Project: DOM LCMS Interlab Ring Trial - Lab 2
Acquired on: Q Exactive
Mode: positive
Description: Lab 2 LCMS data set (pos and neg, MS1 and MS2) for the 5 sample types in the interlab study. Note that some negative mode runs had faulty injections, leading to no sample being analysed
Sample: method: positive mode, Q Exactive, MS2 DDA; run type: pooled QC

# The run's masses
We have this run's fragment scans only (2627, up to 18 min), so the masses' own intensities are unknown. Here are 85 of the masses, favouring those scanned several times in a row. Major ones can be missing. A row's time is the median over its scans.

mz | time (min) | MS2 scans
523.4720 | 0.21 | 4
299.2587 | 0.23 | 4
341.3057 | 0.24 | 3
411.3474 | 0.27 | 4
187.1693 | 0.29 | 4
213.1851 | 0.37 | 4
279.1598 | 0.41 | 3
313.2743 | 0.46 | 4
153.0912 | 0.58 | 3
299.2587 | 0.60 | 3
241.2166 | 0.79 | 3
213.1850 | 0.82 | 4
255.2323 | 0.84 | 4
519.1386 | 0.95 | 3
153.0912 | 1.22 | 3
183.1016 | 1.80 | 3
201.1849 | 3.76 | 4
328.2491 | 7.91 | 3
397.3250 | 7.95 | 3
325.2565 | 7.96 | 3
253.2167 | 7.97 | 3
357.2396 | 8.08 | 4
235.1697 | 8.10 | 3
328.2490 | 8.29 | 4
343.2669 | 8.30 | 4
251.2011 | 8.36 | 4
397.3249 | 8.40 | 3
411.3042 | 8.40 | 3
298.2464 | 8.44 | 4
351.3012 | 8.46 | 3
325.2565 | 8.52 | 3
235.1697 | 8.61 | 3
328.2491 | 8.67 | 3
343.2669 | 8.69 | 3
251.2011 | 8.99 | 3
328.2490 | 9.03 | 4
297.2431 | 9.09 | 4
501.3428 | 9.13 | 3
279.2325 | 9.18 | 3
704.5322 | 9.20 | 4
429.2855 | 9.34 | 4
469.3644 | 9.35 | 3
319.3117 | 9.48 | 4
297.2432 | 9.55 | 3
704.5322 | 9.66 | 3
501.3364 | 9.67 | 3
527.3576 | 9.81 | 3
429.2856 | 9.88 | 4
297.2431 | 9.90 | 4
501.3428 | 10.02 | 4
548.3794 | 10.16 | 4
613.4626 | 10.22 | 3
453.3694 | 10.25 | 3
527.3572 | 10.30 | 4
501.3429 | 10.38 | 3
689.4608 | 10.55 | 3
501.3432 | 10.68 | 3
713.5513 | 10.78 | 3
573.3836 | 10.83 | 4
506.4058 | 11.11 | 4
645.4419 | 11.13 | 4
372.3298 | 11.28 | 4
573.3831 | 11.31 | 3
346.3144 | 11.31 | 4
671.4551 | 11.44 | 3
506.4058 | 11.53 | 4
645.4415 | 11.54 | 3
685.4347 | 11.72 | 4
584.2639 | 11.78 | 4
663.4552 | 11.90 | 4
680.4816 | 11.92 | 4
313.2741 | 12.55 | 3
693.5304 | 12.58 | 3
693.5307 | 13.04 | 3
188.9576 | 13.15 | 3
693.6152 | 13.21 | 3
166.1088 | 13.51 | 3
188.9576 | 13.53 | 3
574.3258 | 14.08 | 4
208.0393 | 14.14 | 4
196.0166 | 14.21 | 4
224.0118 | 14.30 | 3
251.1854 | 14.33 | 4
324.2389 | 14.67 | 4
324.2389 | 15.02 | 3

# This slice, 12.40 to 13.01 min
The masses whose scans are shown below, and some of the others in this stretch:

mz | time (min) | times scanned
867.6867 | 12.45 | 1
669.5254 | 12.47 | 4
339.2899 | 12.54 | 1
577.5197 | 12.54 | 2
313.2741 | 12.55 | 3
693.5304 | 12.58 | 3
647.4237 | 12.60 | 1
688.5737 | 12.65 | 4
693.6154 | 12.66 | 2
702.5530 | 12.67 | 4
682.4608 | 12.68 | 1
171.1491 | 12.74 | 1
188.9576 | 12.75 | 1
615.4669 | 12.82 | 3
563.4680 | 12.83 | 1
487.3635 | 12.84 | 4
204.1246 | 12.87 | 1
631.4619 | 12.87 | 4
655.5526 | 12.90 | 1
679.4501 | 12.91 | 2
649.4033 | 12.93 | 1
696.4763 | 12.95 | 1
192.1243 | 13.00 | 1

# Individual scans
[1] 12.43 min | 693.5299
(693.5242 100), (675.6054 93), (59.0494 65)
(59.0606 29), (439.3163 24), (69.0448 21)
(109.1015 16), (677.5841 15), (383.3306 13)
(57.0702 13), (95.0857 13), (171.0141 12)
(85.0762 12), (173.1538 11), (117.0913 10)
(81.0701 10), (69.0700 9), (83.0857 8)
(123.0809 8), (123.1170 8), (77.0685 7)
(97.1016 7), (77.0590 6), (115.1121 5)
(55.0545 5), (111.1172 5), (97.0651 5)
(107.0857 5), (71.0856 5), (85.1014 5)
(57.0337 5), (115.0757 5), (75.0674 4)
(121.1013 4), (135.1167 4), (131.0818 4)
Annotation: By mass alone: 173.1538 C10H21O2+, 117.0913 C6H13O2+, 115.1121 C7H15O+, 111.1172 C8H15+, 109.1015 C8H13+, 107.0857 C8H11+, 97.1016 C7H13+, 97.0651 C6H9O+, 95.0857 C7H11+, 85.1014 C6H13+, 85.0762 C4H9N2+, 83.0857 C6H11+, 81.0701 C6H9+, 71.0856 C5H11+, 69.0700 C5H9+, 69.0448 C3H5N2+, 59.0606 C2H7N2+, 59.0494 C3H7O+, 57.0702 C4H9+, 57.0337 C3H5O+, 55.0545 C4H7+. No formula scored well. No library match.

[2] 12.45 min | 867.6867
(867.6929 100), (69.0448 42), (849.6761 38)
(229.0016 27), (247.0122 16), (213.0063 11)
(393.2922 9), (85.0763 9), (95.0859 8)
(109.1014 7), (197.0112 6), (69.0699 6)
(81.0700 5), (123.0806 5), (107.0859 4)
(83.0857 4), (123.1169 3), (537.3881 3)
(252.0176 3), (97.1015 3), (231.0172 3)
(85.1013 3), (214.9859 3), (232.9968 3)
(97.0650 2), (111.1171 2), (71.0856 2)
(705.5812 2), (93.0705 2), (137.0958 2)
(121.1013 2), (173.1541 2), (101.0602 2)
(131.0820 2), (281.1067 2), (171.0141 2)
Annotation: Neutral losses: H2O to 849.6761. By mass alone: 173.1541 C10H21O2+, 131.0820 C5H11N2O2+, 111.1171 C8H15+, 109.1014 C8H13+, 107.0859 C8H11+, 101.0602 C5H9O2+, 97.1015 C7H13+, 97.0650 C6H9O+, 95.0859 C7H11+, 93.0705 C7H9+, 85.1013 C6H13+, 85.0763 C4H9N2+, 83.0857 C6H11+, 81.0700 C6H9+, 71.0856 C5H11+, 69.0699 C5H9+, 69.0448 C3H5N2+. No formula scored well. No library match.

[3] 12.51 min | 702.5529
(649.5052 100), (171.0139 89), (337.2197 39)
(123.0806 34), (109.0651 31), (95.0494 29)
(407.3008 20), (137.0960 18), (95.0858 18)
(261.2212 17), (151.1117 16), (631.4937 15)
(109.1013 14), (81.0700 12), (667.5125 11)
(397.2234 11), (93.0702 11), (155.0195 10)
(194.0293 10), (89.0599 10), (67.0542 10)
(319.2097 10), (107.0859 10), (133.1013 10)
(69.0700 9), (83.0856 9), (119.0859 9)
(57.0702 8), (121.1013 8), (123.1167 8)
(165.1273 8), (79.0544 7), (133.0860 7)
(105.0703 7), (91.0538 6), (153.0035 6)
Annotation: By mass alone: 165.1273 C11H17O+, 151.1117 C10H15O+, 137.0960 C9H13O+, 133.1013 C10H13+, 133.0860 C6H13O3+, 119.0859 C9H11+, 109.1013 C8H13+, 109.0651 C7H9O+, 107.0859 C8H11+, 105.0703 C8H9+, 95.0858 C7H11+, 95.0494 C6H7O+, 93.0702 C7H9+, 89.0599 C4H9O2+, 83.0856 C6H11+, 81.0700 C6H9+, 79.0544 C6H7+, 69.0700 C5H9+, 67.0542 C5H7+, 57.0702 C4H9+. No formula scored well. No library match.

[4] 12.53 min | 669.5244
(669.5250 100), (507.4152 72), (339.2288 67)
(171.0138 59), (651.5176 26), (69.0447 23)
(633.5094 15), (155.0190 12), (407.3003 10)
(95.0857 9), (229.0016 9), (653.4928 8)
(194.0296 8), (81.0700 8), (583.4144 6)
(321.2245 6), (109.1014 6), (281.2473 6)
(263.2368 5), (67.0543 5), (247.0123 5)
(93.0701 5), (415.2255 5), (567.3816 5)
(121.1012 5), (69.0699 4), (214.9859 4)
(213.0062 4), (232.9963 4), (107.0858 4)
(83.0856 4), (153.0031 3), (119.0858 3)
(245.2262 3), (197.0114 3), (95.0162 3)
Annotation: By mass alone: 109.1014 C8H13+, 107.0858 C8H11+, 95.0857 C7H11+, 93.0701 C7H9+, 83.0856 C6H11+, 81.0700 C6H9+, 69.0699 C5H9+, 69.0447 C3H5N2+, 67.0543 C5H7+. Tentative formulas, best first: C38H73N2O5S+ 0.10. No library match.

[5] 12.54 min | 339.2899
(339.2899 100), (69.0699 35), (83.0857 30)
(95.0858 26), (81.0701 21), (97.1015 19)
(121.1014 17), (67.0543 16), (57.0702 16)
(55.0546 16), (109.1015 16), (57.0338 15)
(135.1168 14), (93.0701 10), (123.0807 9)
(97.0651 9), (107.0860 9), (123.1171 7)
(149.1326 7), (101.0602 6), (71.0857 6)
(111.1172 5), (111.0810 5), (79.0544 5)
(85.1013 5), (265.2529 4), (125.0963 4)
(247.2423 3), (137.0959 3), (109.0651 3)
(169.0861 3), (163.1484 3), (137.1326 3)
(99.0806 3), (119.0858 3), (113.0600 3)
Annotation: The ion is C21H39O3+. Estimated probability 1.00. Class: Glycerolipids.
Fragment ions:
  339.2899 precursor
  265.2529 C18H33O+ loss of C3H6O2
  247.2423 C18H31+ loss of C3H8O3
  169.0861 C9H13O3+
  163.1484 C12H19+
  149.1326 C11H17+
  137.1326 C10H17+
  137.0959 C9H13O+
  135.1168 C10H15+
  125.0963 C8H13O+
  119.0858 C9H11+
  113.0600 C6H9O2+
  111.1172 C8H15+
  111.0810 C7H11O+
  109.1015 C8H13+
  109.0651 C7H9O+
  107.0860 C8H11+
  101.0602 C5H9O2+
  99.0806 C6H11O+
  97.1015 C7H13+
  97.0651 C6H9O+
  95.0858 C7H11+
  93.0701 C7H9+
  85.1013 C6H13+
  83.0857 C6H11+
  81.0701 C6H9+
  79.0544 C6H7+
  71.0857 C5H11+
  69.0699 C5H9+
  67.0543 C5H7+
  57.0702 C4H9+
  57.0338 C3H5O+
  55.0546 C4H7+

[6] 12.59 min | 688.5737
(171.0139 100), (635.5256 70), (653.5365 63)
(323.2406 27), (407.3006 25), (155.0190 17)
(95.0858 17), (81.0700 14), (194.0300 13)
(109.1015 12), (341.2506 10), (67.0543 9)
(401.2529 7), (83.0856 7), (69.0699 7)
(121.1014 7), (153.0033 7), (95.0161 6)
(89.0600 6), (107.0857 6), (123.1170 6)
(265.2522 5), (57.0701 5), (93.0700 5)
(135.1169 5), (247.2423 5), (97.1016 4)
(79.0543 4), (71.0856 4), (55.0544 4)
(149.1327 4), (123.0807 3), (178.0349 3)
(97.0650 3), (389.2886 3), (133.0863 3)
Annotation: Neutral losses: H2O + NH3 to 653.5365. By mass alone: 135.1169 C10H15+, 109.1015 C8H13+, 107.0857 C8H11+, 95.0858 C7H11+, 93.0700 C7H9+, 89.0600 C4H9O2+, 83.0856 C6H11+, 81.0700 C6H9+, 69.0699 C5H9+, 67.0543 C5H7+, 57.0701 C4H9+. No formula scored well. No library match.

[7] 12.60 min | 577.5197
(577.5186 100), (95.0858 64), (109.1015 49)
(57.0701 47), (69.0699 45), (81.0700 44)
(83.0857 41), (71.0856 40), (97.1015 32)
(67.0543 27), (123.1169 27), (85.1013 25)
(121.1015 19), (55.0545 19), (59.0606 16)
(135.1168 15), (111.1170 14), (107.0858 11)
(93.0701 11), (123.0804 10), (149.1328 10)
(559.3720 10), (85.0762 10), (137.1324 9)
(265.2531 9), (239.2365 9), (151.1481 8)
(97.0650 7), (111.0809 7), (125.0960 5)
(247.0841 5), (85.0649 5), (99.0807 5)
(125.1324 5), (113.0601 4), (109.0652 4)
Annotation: The ion is C37H69O4+. Estimated probability 1.00. Class: Glycerolipids.
Fragment ions:
  577.5186 precursor
  265.2531 C18H33O+
  239.2365 C16H31O+
  151.1481 C11H19+
  149.1328 C11H17+
  137.1324 C10H17+
  135.1168 C10H15+
  125.1324 C9H17+
  125.0960 C8H13O+
  113.0601 C6H9O2+
  111.1170 C8H15+
  111.0809 C7H11O+
  109.1015 C8H13+
  109.0652 C7H9O+
  107.0858 C8H11+
  99.0807 C6H11O+
  97.1015 C7H13+
  97.0650 C6H9O+
  95.0858 C7H11+
  93.0701 C7H9+
  85.1013 C6H13+
  85.0649 C5H9O+
  83.0857 C6H11+
  81.0700 C6H9+
  71.0856 C5H11+
  69.0699 C5H9+
  67.0543 C5H7+
  57.0701 C4H9+
  55.0545 C4H7+

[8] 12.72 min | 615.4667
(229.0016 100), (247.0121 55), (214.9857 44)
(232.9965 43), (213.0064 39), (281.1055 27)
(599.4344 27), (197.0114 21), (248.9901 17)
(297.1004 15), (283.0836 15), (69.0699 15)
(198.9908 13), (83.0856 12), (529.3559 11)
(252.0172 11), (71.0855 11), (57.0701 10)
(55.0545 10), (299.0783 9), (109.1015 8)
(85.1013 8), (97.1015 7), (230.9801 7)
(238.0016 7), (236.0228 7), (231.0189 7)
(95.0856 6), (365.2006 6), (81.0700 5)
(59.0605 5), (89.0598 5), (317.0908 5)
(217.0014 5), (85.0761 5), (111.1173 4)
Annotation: By mass alone: 109.1015 C8H13+, 97.1015 C7H13+, 95.0856 C7H11+, 89.0598 C4H9O2+, 85.1013 C6H13+, 83.0856 C6H11+, 81.0700 C6H9+, 71.0855 C5H11+, 69.0699 C5H9+, 59.0605 C2H7N2+, 57.0701 C4H9+, 55.0545 C4H7+. No formula scored well. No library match.

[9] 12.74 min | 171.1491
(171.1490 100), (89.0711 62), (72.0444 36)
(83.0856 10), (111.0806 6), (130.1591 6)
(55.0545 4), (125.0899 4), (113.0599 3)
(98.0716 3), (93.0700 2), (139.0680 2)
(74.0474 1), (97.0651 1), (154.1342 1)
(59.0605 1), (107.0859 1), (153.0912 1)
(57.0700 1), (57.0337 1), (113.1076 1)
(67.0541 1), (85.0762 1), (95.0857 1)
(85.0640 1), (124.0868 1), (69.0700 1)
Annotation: [M+H]+ of C9H18N2O; best candidate, uncertain: 3-Cyclohexyl-1,1-dimethylurea, CN(C)C(=O)NC1CCCCC1. Estimated probability 0.52.
Chance of each structure for C9H18N2O [M+H]+:
  3-Cyclohexyl-1,1-dimethylurea, CN(C)C(=O)NC1CCCCC1 (0.52)
  none of these (0.48)
Fragment ions:
  171.1490 precursor
  111.0806 C7H11O+ loss of C2H8N2
  89.0711 C3H9N2O+ loss of C6H10
  83.0856 C6H11+ loss of C3H8N2O
  72.0444 C3H6NO+ loss of C6H13N
  55.0545 C4H7+

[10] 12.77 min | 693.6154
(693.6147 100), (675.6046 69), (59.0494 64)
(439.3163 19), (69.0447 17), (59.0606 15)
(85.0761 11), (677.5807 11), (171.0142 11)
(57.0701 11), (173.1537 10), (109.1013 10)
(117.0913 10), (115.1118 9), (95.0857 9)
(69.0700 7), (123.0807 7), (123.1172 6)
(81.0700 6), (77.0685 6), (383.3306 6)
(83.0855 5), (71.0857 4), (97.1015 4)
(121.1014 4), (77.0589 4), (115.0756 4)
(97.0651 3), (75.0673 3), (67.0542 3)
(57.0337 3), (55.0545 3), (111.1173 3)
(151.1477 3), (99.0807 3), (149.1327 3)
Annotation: C42H81N2O5+ fits the precursor's mass; [M+H]+ of C42H80N2O5. Structure not assigned.
Fragment ions:
  693.6147 precursor
  675.6046 C42H79N2O4+ loss of H2O
  439.3163 C24H43N2O5+
  173.1537 C10H21O2+
  117.0913 C6H13O2+
  115.1118 C7H15O+
  115.0756 C6H11O2+
  111.1173 C8H15+
  109.1013 C8H13+
  97.1015 C7H13+
  97.0651 C6H9O+
  95.0857 C7H11+
  85.0761 C4H9N2+
  83.0855 C6H11+
  81.0700 C6H9+
  77.0589 C3H9O2+
  71.0857 C5H11+
  69.0700 C5H9+
  69.0447 C3H5N2+
  67.0542 C5H7+
  59.0606 C2H7N2+
  59.0494 C3H7O+
  57.0701 C4H9+
  57.0337 C3H5O+
  55.0545 C4H7+

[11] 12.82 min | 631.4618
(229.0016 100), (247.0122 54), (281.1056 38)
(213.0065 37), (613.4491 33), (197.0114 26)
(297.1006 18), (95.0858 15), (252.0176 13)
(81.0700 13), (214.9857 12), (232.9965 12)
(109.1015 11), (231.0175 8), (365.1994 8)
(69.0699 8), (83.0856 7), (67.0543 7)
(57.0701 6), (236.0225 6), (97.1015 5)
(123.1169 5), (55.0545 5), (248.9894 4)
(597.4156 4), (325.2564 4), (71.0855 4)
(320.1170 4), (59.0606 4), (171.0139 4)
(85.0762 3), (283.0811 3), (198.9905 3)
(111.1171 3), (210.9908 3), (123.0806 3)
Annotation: By mass alone: 109.1015 C8H13+, 97.1015 C7H13+, 95.0858 C7H11+, 83.0856 C6H11+, 81.0700 C6H9+, 69.0699 C5H9+, 67.0543 C5H7+, 57.0701 C4H9+. No formula scored well. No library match.

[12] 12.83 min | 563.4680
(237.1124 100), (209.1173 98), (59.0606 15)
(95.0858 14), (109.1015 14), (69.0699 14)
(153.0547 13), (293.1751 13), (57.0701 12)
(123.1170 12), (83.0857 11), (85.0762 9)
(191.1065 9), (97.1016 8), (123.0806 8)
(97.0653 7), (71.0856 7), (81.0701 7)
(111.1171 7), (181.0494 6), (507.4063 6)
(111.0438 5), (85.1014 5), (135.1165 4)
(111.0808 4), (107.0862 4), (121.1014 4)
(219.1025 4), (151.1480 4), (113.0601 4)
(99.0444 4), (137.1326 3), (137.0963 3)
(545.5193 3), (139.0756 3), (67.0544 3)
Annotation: Ion C35H63O5+, likely [M+H]+ of C35H62O5; structure open. Estimated probability 0.90.
Fragment ions:
  507.4063 C31H55O5+ loss of C4H8
  293.1751 C17H25O4+
  237.1124 C13H17O4+
  209.1173 C12H17O3+
  191.1065 C12H15O2+
  181.0494 C9H9O4+
  153.0547 C8H9O3+
  135.1165 C10H15+
  111.1171 C8H15+
  111.0808 C7H11O+
  111.0438 C6H7O2+
  109.1015 C8H13+
  107.0862 C8H11+
  97.1016 C7H13+
  97.0653 C6H9O+
  95.0858 C7H11+
  85.1014 C6H13+
  83.0857 C6H11+
  81.0701 C6H9+
  71.0856 C5H11+
  69.0699 C5H9+
  57.0701 C4H9+

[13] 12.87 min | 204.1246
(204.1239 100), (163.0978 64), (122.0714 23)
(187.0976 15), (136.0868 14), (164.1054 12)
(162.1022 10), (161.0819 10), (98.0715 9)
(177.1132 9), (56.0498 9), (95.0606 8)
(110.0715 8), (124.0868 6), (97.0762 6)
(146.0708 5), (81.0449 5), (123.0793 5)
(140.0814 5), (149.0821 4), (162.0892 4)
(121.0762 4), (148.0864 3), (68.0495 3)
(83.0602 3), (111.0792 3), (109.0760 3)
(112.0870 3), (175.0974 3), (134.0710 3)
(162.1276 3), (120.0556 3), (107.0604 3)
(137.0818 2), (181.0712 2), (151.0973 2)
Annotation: The ion is C10H14N5+. Estimated probability 1.00.
Fragment ions:
  204.1239 precursor
  187.0976 C10H11N4+ loss of NH3
  175.0974 C9H11N4+ loss of CH3N
  164.1054 C8H12N4+•
  163.0978 C8H11N4+ loss of C2H3N
  162.1022 C9H12N3+ loss of CH2N2
  161.0819 C8H9N4+ loss of C2H5N
  149.0821 C7H9N4+ loss of C3H5N
  148.0864 C8H10N3+ loss of C2H4N2
  146.0708 C8H8N3+ loss of C2H6N2
  136.0868 C7H10N3+ loss of C3H4N2
  134.0710 C7H8N3+ loss of C3H6N2
  124.0868 C6H10N3+ loss of C4H4N2
  122.0714 C6H8N3+ loss of C4H6N2
  121.0762 C7H9N2+ loss of C3H5N3
  120.0556 C6H6N3+ loss of C4H8N2
  112.0870 C5H10N3+ loss of C5H4N2
  110.0715 C5H8N3+ loss of C5H6N2
  109.0760 C6H9N2+ loss of C4H5N3
  107.0604 C6H7N2+ loss of C4H7N3
  98.0715 C4H8N3+
  97.0762 C5H9N2+
  95.0606 C5H7N2+
  83.0602 C4H7N2+
  81.0449 C4H5N2+
  68.0495 C4H6N+
  56.0498 C3H6N+

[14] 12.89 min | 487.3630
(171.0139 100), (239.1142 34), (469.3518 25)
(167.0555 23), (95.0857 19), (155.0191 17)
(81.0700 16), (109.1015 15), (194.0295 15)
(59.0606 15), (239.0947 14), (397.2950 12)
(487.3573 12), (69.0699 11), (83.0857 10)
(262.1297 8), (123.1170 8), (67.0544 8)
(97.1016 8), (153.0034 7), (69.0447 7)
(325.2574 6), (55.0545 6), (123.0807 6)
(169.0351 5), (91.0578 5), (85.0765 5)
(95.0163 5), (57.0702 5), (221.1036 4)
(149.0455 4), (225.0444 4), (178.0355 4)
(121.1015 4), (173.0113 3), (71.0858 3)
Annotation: Neutral losses: H2O to 469.3518. By mass alone: 109.1015 C8H13+, 97.1016 C7H13+, 95.0857 C7H11+, 83.0857 C6H11+, 81.0700 C6H9+, 69.0699 C5H9+, 69.0447 C3H5N2+, 67.0544 C5H7+, 59.0606 C2H7N2+, 55.0545 C4H7+. No formula scored well. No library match.

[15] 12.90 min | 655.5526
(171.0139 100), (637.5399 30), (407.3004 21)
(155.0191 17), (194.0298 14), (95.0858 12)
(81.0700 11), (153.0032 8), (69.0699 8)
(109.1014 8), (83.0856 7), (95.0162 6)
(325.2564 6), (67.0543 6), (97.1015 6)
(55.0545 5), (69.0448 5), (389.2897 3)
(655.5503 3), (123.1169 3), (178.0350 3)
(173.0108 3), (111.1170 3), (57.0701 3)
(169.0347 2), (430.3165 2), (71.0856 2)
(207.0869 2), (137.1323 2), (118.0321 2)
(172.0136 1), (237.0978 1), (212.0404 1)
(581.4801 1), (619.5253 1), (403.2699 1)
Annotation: By mass alone: 109.1014 C8H13+, 97.1015 C7H13+, 95.0858 C7H11+, 83.0856 C6H11+, 81.0700 C6H9+, 69.0699 C5H9+, 69.0448 C3H5N2+, 67.0543 C5H7+, 55.0545 C4H7+. No formula scored well. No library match.

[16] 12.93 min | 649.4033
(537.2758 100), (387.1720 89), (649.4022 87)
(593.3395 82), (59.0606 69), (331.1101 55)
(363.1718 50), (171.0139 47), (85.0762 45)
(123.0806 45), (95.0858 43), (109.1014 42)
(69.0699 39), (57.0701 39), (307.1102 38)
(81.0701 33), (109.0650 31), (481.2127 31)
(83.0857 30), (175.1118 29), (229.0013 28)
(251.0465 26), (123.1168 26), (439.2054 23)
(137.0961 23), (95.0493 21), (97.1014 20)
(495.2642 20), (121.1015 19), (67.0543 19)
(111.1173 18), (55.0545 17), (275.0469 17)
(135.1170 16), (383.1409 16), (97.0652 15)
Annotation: Best ion formula, uncertain: C40H58O5P+. Estimated probability 0.59.
Fragment ions:
  649.4022 precursor
  593.3395 C36H50O5P+ loss of C4H8
  439.2054 C26H32O4P+
  387.1720 C22H28O4P+
  383.1409 C22H24O4P+
  363.1718 C20H28O4P+
  331.1101 C18H20O4P+
  307.1102 C16H20O4P+
  275.0469 C14H12O4P+
  251.0465 C12H12O4P+
  175.1118 C12H15O+
  137.0961 C9H13O+
  135.1170 C10H15+
  111.1173 C8H15+
  109.1014 C8H13+
  109.0650 C7H9O+
  97.1014 C7H13+
  97.0652 C6H9O+
  95.0858 C7H11+
  95.0493 C6H7O+
  83.0857 C6H11+
  81.0701 C6H9+
  69.0699 C5H9+
  67.0543 C5H7+
  57.0701 C4H9+
  55.0545 C4H7+

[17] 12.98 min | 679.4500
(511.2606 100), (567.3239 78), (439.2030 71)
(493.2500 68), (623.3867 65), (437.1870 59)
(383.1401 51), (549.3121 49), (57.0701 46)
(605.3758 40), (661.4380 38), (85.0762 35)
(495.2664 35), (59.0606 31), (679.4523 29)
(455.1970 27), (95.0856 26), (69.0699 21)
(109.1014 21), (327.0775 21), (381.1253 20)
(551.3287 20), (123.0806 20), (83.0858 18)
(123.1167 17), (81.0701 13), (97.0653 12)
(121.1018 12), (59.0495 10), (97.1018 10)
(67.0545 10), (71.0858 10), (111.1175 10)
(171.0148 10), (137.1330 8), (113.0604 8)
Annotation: Neutral losses: C4H8 to 623.3867. By mass alone: 137.1330 C10H17+, 113.0604 C6H9O2+, 109.1014 C8H13+, 97.1018 C7H13+, 97.0653 C6H9O+, 95.0856 C7H11+, 85.0762 C4H9N2+, 83.0858 C6H11+, 81.0701 C6H9+, 71.0858 C5H11+, 69.0699 C5H9+, 67.0545 C5H7+, 59.0606 C2H7N2+, 59.0495 C3H7O+, 57.0701 C4H9+. No formula scored well. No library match.

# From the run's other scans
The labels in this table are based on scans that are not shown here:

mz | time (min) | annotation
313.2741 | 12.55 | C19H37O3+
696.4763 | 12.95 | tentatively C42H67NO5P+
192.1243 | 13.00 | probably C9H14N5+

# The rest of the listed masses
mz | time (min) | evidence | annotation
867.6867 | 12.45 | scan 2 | unknown
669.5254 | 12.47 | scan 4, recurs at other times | unknown (perhaps background, or a peak's tail)
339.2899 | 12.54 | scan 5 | C21H39O3+
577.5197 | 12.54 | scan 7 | C37H69O4+
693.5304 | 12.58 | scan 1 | unknown
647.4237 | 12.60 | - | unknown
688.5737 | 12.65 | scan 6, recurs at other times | unknown (perhaps background, or a peak's tail)
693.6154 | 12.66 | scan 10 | probably C42H80N2O5 [M+H]+
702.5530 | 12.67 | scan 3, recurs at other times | unknown (perhaps background, or a peak's tail)
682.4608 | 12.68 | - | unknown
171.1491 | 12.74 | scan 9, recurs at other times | tentatively 3-Cyclohexyl-1,1-dimethylurea, C9H18N2O [M+H]+ (perhaps background, or a peak's tail)
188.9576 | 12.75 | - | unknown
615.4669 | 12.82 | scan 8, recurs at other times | unknown (perhaps background, or a peak's tail)
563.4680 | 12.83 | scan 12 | probably C35H62O5 [M+H]+
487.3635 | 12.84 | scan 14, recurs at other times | unknown (perhaps background, or a peak's tail)
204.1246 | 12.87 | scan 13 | C10H14N5+
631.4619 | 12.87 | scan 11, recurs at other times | unknown (perhaps background, or a peak's tail)
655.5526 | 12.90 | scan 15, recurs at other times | unknown (perhaps background, or a peak's tail)
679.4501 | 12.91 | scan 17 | unknown
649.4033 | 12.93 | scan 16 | tentatively C40H58O5P+